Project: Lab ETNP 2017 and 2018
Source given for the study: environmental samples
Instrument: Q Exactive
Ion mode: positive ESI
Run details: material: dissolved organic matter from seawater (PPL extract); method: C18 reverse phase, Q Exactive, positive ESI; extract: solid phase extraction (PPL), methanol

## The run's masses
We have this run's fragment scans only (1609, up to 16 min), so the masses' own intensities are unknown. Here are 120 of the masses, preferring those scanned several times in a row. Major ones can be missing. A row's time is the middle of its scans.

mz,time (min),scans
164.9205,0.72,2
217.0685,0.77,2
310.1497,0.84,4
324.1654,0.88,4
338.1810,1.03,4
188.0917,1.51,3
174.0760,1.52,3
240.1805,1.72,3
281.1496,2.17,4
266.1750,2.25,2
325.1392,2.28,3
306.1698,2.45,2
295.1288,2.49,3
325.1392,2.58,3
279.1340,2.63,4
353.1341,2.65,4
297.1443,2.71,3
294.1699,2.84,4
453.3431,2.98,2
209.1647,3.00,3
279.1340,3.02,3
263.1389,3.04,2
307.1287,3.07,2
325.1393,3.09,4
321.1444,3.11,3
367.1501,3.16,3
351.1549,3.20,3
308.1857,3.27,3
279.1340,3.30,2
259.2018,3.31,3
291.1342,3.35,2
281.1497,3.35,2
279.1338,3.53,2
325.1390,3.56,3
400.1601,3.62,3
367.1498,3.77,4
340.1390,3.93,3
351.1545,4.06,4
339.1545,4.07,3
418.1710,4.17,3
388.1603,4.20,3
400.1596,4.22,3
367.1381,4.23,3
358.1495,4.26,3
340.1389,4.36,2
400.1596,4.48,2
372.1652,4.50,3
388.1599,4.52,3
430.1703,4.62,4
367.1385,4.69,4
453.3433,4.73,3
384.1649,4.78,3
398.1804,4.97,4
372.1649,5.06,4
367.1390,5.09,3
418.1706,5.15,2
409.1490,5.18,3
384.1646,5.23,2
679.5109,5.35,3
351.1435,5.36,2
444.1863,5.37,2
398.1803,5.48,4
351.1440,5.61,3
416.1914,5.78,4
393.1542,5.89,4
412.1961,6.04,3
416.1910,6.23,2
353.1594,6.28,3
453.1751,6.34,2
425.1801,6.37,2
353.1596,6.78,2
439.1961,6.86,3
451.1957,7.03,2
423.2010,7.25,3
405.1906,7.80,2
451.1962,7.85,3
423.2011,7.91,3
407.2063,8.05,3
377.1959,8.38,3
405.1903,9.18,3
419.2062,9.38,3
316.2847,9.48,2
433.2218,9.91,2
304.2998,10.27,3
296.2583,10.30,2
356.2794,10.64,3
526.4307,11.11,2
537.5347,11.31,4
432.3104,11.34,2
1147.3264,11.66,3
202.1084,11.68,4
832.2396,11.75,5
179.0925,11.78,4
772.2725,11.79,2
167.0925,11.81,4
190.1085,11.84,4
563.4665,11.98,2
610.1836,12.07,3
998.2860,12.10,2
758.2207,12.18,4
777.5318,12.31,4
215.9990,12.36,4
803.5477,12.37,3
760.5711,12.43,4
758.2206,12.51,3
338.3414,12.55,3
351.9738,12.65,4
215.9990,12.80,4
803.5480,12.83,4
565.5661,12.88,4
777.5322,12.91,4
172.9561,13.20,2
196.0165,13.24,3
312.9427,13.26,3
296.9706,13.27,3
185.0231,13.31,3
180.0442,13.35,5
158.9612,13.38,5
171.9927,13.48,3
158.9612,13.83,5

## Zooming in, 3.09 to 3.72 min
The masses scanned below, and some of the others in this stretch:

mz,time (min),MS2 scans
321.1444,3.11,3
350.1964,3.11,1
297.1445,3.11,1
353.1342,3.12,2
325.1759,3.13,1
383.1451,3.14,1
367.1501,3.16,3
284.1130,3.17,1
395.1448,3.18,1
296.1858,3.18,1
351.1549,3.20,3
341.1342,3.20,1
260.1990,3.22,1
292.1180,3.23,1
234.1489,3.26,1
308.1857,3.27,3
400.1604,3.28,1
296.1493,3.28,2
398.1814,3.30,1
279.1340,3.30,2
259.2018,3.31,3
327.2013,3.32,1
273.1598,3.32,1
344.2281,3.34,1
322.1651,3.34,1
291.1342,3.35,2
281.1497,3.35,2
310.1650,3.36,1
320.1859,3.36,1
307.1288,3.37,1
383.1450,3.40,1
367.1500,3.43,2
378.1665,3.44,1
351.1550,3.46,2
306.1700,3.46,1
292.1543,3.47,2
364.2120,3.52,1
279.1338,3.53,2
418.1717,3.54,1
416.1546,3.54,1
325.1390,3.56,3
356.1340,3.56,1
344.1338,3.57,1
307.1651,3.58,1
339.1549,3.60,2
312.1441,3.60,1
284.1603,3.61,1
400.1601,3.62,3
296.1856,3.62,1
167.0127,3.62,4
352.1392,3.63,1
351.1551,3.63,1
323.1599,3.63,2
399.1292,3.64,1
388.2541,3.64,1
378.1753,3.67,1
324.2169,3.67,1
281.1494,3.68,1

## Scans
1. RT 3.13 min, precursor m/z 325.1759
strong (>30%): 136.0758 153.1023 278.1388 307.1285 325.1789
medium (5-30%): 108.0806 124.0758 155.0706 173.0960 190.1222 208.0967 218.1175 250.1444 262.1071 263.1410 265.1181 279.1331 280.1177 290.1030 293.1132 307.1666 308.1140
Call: Mass differences fit H2O to 307.1666, C2H7N to 280.1177, C2H5NO2 to 250.1444. Tentative formulas, best first: C16H25N2O5+, score 0.84. If right, neutral C16H24N2O5, [M+H]+. Assuming C16H25N2O5+: assigned product ions: 280.1177 C14H18NO5+, 279.1331 C14H19N2O4+, 278.1388 C15H20NO4+, 265.1181 C13H17N2O4+, 262.1071 C14H16NO4+, 250.1444 C14H20NO3+, 218.1175 C13H16NO2+, 208.0967 C11H14NO3+, 190.1222 C12H16NO+, 173.0960 C12H13O+, 155.0706 C8H11O3+, 153.1023 C8H13N2O+, 136.0758 C8H10NO+, 124.0758 C7H10NO+, 108.0806 C7H10N+. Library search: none.

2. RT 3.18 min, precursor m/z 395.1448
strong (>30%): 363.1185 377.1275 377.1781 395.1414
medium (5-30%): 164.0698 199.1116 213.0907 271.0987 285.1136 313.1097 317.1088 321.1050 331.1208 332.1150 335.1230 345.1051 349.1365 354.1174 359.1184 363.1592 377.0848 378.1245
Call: Mass differences fit CH4O to 363.1185, C2H4O2 to 335.1230. No formula scored well. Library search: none.

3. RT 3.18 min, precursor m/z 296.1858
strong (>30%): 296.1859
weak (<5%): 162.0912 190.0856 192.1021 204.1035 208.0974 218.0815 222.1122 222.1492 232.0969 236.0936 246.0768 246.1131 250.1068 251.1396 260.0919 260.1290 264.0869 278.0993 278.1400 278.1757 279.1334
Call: Tentative composition C16H26NO4+.

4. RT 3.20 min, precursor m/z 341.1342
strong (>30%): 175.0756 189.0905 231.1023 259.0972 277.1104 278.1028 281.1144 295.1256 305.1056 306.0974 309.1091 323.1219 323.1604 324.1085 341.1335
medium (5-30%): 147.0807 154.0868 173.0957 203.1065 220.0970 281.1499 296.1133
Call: Tentative composition C15H21N2O7+. Another ion of the same compound would help confirm this. Confidence 0.85.
Peak assignments:
341.1335: precursor
324.1085: C15H18NO7+ loss of NH3
309.1091: C14H17N2O6+ loss of CH4O
306.0974: C15H16NO6+ loss of H2O + NH3
296.1133: C14H18NO6+ loss of CH3NO
278.1028: C14H16NO5+ loss of CH5NO2
231.1023: C14H15O3+ loss of CH6N2O4
220.0970: C12H14NO3+ loss of C3H7NO4
203.1065: C13H15O2+ loss of C2H6N2O5
189.0905: C12H13O2+ loss of C3H8N2O5
175.0756: C11H11O2+ loss of C4H10N2O5
173.0957: C12H13O+ loss of C3H8N2O6
154.0868: C8H12NO2+ loss of C7H9NO5
147.0807: C10H11O+ loss of C5H10N2O6

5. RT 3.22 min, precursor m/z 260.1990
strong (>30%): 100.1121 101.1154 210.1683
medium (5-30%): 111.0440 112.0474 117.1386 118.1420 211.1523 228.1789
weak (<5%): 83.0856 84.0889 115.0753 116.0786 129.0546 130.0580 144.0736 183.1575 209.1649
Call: Fragments with one fitting formula: 100.1121 C6H14N+. No formula scored well. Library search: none.

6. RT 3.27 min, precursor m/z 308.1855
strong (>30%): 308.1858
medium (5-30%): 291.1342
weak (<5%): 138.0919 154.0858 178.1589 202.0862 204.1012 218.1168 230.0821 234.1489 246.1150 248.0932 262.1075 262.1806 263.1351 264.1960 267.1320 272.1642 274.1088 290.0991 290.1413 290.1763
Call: The ion is C17H26NO4+. This scan alone may not settle the call.

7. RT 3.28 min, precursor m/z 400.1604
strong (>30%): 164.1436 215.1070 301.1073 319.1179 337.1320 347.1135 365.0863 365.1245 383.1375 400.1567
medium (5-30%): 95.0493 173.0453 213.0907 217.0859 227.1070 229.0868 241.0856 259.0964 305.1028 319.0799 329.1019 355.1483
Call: Tentative composition C18H26NO9+. Another ion of the same compound would help confirm this. Confidence 0.85.
Peak assignments:
400.1567: precursor
347.1135: C18H19O7+ loss of 2 H2O + NH3
329.1019: C18H17O6+
319.1179: C17H19O6+
305.1028: C16H17O6+
301.1073: C17H17O5+
259.0964: C15H15O4+
241.0856: C15H13O3+
227.1070: C15H15O2+
217.0859: C13H13O3+ loss of C5H13NO6
215.1070: C14H15O2+ loss of C4H11NO7
213.0907: C14H13O2+
173.0453: C7H9O5+
164.1436: C11H18N+
95.0493: C6H7O+

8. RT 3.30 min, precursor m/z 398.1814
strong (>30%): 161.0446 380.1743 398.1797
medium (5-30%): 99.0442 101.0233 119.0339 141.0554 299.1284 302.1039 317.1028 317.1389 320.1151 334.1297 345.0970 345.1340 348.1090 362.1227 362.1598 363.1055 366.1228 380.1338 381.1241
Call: Tentative composition C19H28NO8+. This scan alone may not settle the call. Confidence 0.86.
Peak assignments:
398.1797: precursor
362.1598: C19H24NO6+ loss of 2 H2O
345.1340: C19H21O6+ loss of 2 H2O + NH3
334.1297: C17H20NO6+
317.1389: C18H21O5+
317.1028: C17H17O6+
299.1284: C18H19O4+
161.0446: C6H9O5+
141.0554: C7H9O3+
119.0339: C4H7O4+
101.0233: C4H5O3+
99.0442: C5H7O2+

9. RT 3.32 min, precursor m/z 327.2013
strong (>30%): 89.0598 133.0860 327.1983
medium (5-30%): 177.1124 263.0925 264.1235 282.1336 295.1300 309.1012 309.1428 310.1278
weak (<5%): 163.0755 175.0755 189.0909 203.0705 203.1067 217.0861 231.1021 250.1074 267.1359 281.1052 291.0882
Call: Tentatively heptaethylene glycol, OCCOCCOCCOCCOCCOCCOCCO or a related isomer (C14H30O8, [M+H]+). Confidence 0.68.
Peak assignments:
327.1983: precursor
177.1124: C8H17O4+ loss of C6H14O4
175.0755: C11H11O2+
133.0860: C6H13O3+ loss of C8H18O5
89.0598: C4H9O2+
Ranked candidates for C14H30O8 [M+H]+:
heptaethylene glycol, OCCOCCOCCOCCOCCOCCOCCO: 14%
other: 86%

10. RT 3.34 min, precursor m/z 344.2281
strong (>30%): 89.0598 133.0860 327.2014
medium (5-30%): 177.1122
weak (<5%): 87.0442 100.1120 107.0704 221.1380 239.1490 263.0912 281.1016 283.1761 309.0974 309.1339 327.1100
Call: Comes out with scan 9, and the two masses fit one molecule, C14H30O8, as [M+H]+ there and [M+NH4]+ here. Best structure, with high confidence: heptaethylene glycol, OCCOCCOCCOCCOCCOCCOCCO (C14H30O8, [M+NH4]+). Confidence 0.95.
Peak assignments:
327.2014: C14H31O8+ loss of NH3
239.1490: C10H23O6+ from *OCCOCCOCCOCCOCCO
177.1122: C8H17O4+ from *CCOCCOCCOCCO
133.0860: C6H13O3+ from *CCOCCOCCO
89.0598: C4H9O2+ from *CCOCCO
Ranked candidates for C14H30O8 [M+NH4]+:
heptaethylene glycol, OCCOCCOCCOCCOCCOCCOCCO: 95%
other: 5%

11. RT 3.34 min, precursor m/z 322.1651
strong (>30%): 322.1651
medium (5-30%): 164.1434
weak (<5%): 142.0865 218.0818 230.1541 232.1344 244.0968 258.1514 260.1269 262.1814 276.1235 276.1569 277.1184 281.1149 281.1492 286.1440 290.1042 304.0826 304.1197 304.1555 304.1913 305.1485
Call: Likely formula C17H23NO5 ([M+H]+, ion C17H24NO5+).

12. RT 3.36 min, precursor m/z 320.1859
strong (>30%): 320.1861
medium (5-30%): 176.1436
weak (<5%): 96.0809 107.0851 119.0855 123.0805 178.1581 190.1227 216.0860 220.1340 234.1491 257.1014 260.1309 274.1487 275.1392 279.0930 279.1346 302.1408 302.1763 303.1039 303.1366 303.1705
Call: Tentative composition C18H26NO4+.

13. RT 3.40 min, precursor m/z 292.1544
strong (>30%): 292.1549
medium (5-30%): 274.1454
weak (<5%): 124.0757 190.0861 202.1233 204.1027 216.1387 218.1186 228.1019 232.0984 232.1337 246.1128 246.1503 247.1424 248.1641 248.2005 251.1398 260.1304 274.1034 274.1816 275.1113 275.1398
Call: Tentative composition C16H22NO4+.

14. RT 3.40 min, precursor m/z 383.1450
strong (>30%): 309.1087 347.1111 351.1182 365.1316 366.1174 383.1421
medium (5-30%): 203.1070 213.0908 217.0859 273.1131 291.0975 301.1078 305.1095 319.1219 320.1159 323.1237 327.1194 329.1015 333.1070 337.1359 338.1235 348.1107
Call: Mass differences fit CH4O to 351.1182, CH3NO to 338.1235, C2H4O2 to 323.1237. No formula scored well. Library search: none.

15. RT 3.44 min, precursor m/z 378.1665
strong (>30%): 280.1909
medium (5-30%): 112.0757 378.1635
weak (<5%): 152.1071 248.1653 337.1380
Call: Mass differences fit H3PO4 to 280.1909. Fragments with one fitting formula: 112.0757 C6H10NO+. No formula scored well. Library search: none.

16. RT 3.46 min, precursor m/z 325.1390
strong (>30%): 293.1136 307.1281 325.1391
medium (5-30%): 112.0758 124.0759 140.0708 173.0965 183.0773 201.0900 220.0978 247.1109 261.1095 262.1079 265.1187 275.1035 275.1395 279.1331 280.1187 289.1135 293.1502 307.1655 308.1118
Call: Likely formula C15H20N2O6 ([M+H]+, ion C15H21N2O6+). This scan alone may not settle the call. Confidence 0.80.
Peak assignments:
325.1391: precursor
308.1118: C15H18NO6+ loss of NH3
307.1281: C15H19N2O5+ loss of H2O
293.1136: C14H17N2O5+ loss of CH4O
280.1187: C14H18NO5+ loss of CH3NO
279.1331: C14H19N2O4+ loss of CH2O2
275.1035: C14H15N2O4+
265.1187: C13H17N2O4+ loss of C2H4O2
262.1079: C14H16NO4+ loss of CH5NO2
220.0978: C12H14NO3+ loss of C3H7NO3
183.0773: C8H11N2O3+ loss of C7H10O3
173.0965: C12H13O+ loss of C3H8N2O5
140.0708: C7H10NO2+ loss of C8H11NO4
124.0759: C7H10NO+
112.0758: C6H10NO+

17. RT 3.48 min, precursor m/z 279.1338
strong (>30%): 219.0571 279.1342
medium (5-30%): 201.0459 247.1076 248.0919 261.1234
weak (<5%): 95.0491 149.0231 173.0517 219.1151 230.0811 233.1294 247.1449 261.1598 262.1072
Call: Tentative composition C14H19N2O4+.

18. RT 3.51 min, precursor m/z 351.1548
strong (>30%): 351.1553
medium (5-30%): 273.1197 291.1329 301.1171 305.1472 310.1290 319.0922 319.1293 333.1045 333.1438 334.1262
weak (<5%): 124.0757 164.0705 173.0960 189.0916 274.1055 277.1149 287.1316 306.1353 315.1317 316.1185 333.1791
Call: Tentative composition C17H23N2O6+. Confidence 0.75.
Peak assignments:
351.1553: precursor
333.1438: C17H21N2O5+ loss of H2O
319.1293: C16H19N2O5+ loss of CH4O
316.1185: C17H18NO5+ loss of H2O + NH3
310.1290: C15H20NO6+ loss of C2H3N
291.1329: C15H19N2O4+ loss of C2H4O2
273.1197: C12H19NO6+•
189.0916: C12H13O2+ loss of C5H10N2O4
173.0960: C12H13O+ loss of C5H10N2O5
164.0705: C9H10NO2+ loss of C8H13NO4
124.0757: C7H10NO+

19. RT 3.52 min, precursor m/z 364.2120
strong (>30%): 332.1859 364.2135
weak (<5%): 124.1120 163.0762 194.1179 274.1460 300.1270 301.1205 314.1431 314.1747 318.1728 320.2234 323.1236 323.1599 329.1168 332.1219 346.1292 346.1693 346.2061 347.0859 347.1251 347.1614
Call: Likely formula C20H29NO5 ([M+H]+, ion C20H30NO5+). Confidence 0.80.
Peak assignments:
364.2135: precursor
332.1859: C19H26NO4+ loss of CH4O
314.1747: C19H24NO3+
124.1120: C8H14N+

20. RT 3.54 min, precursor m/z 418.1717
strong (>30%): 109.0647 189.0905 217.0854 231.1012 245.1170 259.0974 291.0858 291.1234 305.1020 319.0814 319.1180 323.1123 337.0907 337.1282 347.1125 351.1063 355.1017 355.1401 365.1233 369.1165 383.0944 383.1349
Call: Likely formula C18H24O10 ([M+NH4]+, ion C18H28NO10+). Confidence 0.89.
Peak assignments:
383.1349: C18H23O9+ loss of H2O + NH3
365.1233: C18H21O8+ loss of 2 H2O + NH3
355.1017: C16H19O9+
351.1063: C17H19O8+
347.1125: C18H19O7+
337.1282: C17H21O7+
337.0907: C16H17O8+
323.1123: C16H19O7+
319.1180: C17H19O6+
319.0814: C16H15O7+
305.1020: C16H17O6+
291.1234: C16H19O5+
291.0858: C15H15O6+
259.0974: C15H15O4+
245.1170: C15H17O3+
217.0854: C13H13O3+
189.0905: C12H13O2+
109.0647: C7H9O+

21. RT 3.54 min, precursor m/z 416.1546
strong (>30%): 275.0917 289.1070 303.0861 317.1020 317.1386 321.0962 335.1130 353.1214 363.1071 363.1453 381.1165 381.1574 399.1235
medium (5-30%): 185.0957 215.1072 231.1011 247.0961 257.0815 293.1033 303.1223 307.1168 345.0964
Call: Likely formula C18H22O10 ([M+NH4]+, ion C18H26NO10+). Confidence 0.94.
Peak assignments:
363.1071: C18H19O8+ loss of 2 H2O + NH3
345.0964: C18H17O7+
335.1130: C17H19O7+
321.0962: C16H17O7+
317.1020: C17H17O6+
307.1168: C16H19O6+ loss of C2H7NO4
303.1223: C17H19O5+
303.0861: C16H15O6+
289.1070: C16H17O5+
275.0917: C15H15O5+
257.0815: C15H13O4+
247.0961: C14H15O4+ loss of C4H11NO6
231.1011: C14H15O3+ loss of C4H11NO7
215.1072: C14H15O2+
185.0957: C13H13O+

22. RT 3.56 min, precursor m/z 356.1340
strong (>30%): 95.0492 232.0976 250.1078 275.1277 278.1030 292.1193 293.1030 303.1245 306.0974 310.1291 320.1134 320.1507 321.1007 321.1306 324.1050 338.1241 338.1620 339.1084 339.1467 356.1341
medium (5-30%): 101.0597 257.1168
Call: Tentative composition C16H22NO8+. Confidence 0.85.
Peak assignments:
356.1341: precursor
339.1084: C16H19O8+ loss of NH3
338.1241: C16H20NO7+ loss of H2O
320.1134: C16H18NO6+ loss of 2 H2O
310.1291: C15H20NO6+ loss of CH2O2
306.0974: C15H16NO6+
293.1030: C15H17O6+ loss of CH5NO2
278.1030: C14H16NO5+ loss of C2H6O3
250.1078: C13H16NO4+ loss of C3H6O4
232.0976: C13H14NO3+ loss of C3H8O5
101.0597: C5H9O2+
95.0492: C6H7O+
Ranked candidates for C16H18O8 [M+NH4]+:
COC(=O)C1(O)OC2CC13C(=CC(=O)C3C)C1(C)COC(=O)C21O: 12%
other: 88%

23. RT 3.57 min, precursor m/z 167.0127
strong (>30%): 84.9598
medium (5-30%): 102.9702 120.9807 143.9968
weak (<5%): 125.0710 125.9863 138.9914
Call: Likely inorganic or metal-containing ion. Confidence 0.80.

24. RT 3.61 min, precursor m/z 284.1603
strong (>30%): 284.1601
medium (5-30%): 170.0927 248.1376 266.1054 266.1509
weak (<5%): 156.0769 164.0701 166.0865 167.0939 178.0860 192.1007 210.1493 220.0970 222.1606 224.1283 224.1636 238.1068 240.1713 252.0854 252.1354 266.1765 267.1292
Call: Tentative composition C13H22N3O4+.

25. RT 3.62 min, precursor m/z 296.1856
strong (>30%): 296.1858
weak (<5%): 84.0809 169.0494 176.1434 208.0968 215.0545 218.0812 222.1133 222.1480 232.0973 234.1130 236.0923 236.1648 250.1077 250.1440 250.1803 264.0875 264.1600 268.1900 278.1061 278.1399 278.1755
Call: The ion is C16H26NO4+. Confidence 0.99.
Peak assignments:
296.1858: precursor
278.1755: C16H24NO3+ loss of H2O
268.1900: C15H26NO3+ loss of CO
264.1600: C15H22NO3+ loss of CH4O
250.1803: C15H24NO2+ loss of CH2O2
250.1440: C14H20NO3+ loss of C2H6O
236.1648: C14H22NO2+ loss of C2H4O2
234.1130: C13H16NO3+
222.1480: C13H20NO2+ loss of C3H6O2
222.1133: C12H16NO3+ loss of C4H10O
208.0968: C11H14NO3+ loss of C5H12O
176.1434: C12H18N+ loss of C4H8O4
169.0494: C8H9O4+ loss of C8H17N
84.0809: C5H10N+

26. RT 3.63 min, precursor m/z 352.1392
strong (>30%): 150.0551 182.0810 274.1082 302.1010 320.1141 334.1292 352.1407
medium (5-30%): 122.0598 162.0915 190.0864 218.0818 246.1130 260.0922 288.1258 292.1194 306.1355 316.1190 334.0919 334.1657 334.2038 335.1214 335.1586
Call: Likely formula C17H21NO7 ([M+H]+, ion C17H22NO7+). Confidence 0.86.
Peak assignments:
352.1407: precursor
334.1292: C17H20NO6+ loss of H2O
316.1190: C17H18NO5+ loss of 2 H2O
274.1082: C15H16NO4+ loss of C2H6O3
260.0922: C14H14NO4+ loss of C3H8O3
246.1130: C14H16NO3+ loss of C3H6O4
218.0818: C12H12NO3+ loss of C5H10O4
190.0864: C11H12NO2+ loss of C6H10O5
182.0810: C9H12NO3+ loss of C8H10O4
162.0915: C10H12NO+ loss of C7H10O6
150.0551: C8H8NO2+
122.0598: C7H8NO+

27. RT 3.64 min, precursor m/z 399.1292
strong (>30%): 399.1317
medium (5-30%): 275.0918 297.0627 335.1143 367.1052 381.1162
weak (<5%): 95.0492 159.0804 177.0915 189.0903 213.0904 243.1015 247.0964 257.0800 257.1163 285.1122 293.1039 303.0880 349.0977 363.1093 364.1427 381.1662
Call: Reads as calcium adduct ion (CaC15H25N3O7+). Confidence 0.51.

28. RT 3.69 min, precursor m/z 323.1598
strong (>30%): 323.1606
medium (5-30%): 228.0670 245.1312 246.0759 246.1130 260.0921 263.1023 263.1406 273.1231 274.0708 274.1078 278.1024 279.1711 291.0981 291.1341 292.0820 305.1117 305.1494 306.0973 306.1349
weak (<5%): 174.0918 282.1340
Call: The ion is C16H23N2O5+. Confidence 0.98.
Peak assignments:
323.1606: precursor
305.1494: C16H21N2O4+ loss of H2O
291.1341: C15H19N2O4+ loss of CH4O
282.1340: C14H20NO5+ loss of C2H3N
279.1711: C15H23N2O3+ loss of CO2
278.1024: C14H16NO5+ loss of C2H7N
274.1078: C15H16NO4+
273.1231: C15H17N2O3+
263.1023: C13H15N2O4+ loss of C3H8O
260.0921: C14H14NO4+
246.1130: C14H16NO3+ loss of C2H7NO2
246.0759: C13H12NO4+
174.0918: C11H12NO+ loss of C5H11NO4

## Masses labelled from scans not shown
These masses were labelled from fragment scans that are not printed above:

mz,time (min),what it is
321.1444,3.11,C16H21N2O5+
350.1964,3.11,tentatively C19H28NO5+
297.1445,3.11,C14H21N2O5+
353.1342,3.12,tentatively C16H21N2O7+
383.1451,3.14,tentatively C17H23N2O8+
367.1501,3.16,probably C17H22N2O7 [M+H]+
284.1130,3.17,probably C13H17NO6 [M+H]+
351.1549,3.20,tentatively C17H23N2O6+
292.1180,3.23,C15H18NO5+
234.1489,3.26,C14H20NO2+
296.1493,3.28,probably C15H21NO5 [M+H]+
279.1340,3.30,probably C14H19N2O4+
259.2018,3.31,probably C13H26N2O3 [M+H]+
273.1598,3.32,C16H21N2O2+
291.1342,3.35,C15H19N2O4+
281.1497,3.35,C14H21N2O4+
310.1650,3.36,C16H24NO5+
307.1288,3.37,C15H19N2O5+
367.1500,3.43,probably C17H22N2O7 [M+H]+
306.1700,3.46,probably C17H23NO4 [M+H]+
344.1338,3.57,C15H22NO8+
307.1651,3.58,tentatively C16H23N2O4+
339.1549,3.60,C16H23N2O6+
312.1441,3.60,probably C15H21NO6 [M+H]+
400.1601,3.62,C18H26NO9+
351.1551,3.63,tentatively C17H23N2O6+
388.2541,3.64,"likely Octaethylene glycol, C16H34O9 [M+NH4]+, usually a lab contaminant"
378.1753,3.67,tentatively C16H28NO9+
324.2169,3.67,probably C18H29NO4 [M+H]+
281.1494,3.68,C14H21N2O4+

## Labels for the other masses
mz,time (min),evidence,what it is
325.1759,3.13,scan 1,no label
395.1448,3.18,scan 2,no label
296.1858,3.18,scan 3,tentatively C16H26NO4+
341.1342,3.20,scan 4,tentatively C15H21N2O7+
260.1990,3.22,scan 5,no label
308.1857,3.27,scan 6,probably C17H26NO4+
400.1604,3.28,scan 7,tentatively C18H26NO9+
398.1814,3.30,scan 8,tentatively C19H28NO8+
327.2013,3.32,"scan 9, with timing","probably [M+H]+ of the molecule that gives 344.2281 (heptaethylene glycol), usually a lab contaminant"
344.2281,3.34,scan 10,"heptaethylene glycol, C14H30O8 [M+NH4]+, usually a lab contaminant"
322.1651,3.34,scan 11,probably C17H23NO5 [M+H]+
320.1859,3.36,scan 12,tentatively C18H26NO4+
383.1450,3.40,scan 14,no label
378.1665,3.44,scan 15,no label
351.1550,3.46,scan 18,tentatively C17H23N2O6+
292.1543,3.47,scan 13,tentatively C16H22NO4+
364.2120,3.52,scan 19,probably C20H29NO5 [M+H]+
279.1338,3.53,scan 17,tentatively C14H19N2O4+
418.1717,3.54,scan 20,probably C18H24O10 [M+NH4]+
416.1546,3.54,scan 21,probably C18H22O10 [M+NH4]+
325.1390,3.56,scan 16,probably C15H20N2O6 [M+H]+
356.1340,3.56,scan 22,tentatively C16H22NO8+
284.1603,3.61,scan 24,tentatively C13H22N3O4+
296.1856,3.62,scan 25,C16H26NO4+
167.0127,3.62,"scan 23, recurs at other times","probably an inorganic or metal-containing ion (perhaps background, or a peak's tail)"
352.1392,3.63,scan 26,probably C17H21NO7 [M+H]+
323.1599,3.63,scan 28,C16H23N2O5+
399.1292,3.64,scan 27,probably a calcium adduct ion

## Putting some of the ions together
- At 3.34 min, 2 masses probably come from one molecule, heptaethylene glycol (C14H30O8), usually a lab contaminant: 344.2281 [M+NH4]+ and 327.2013 [M+H]+.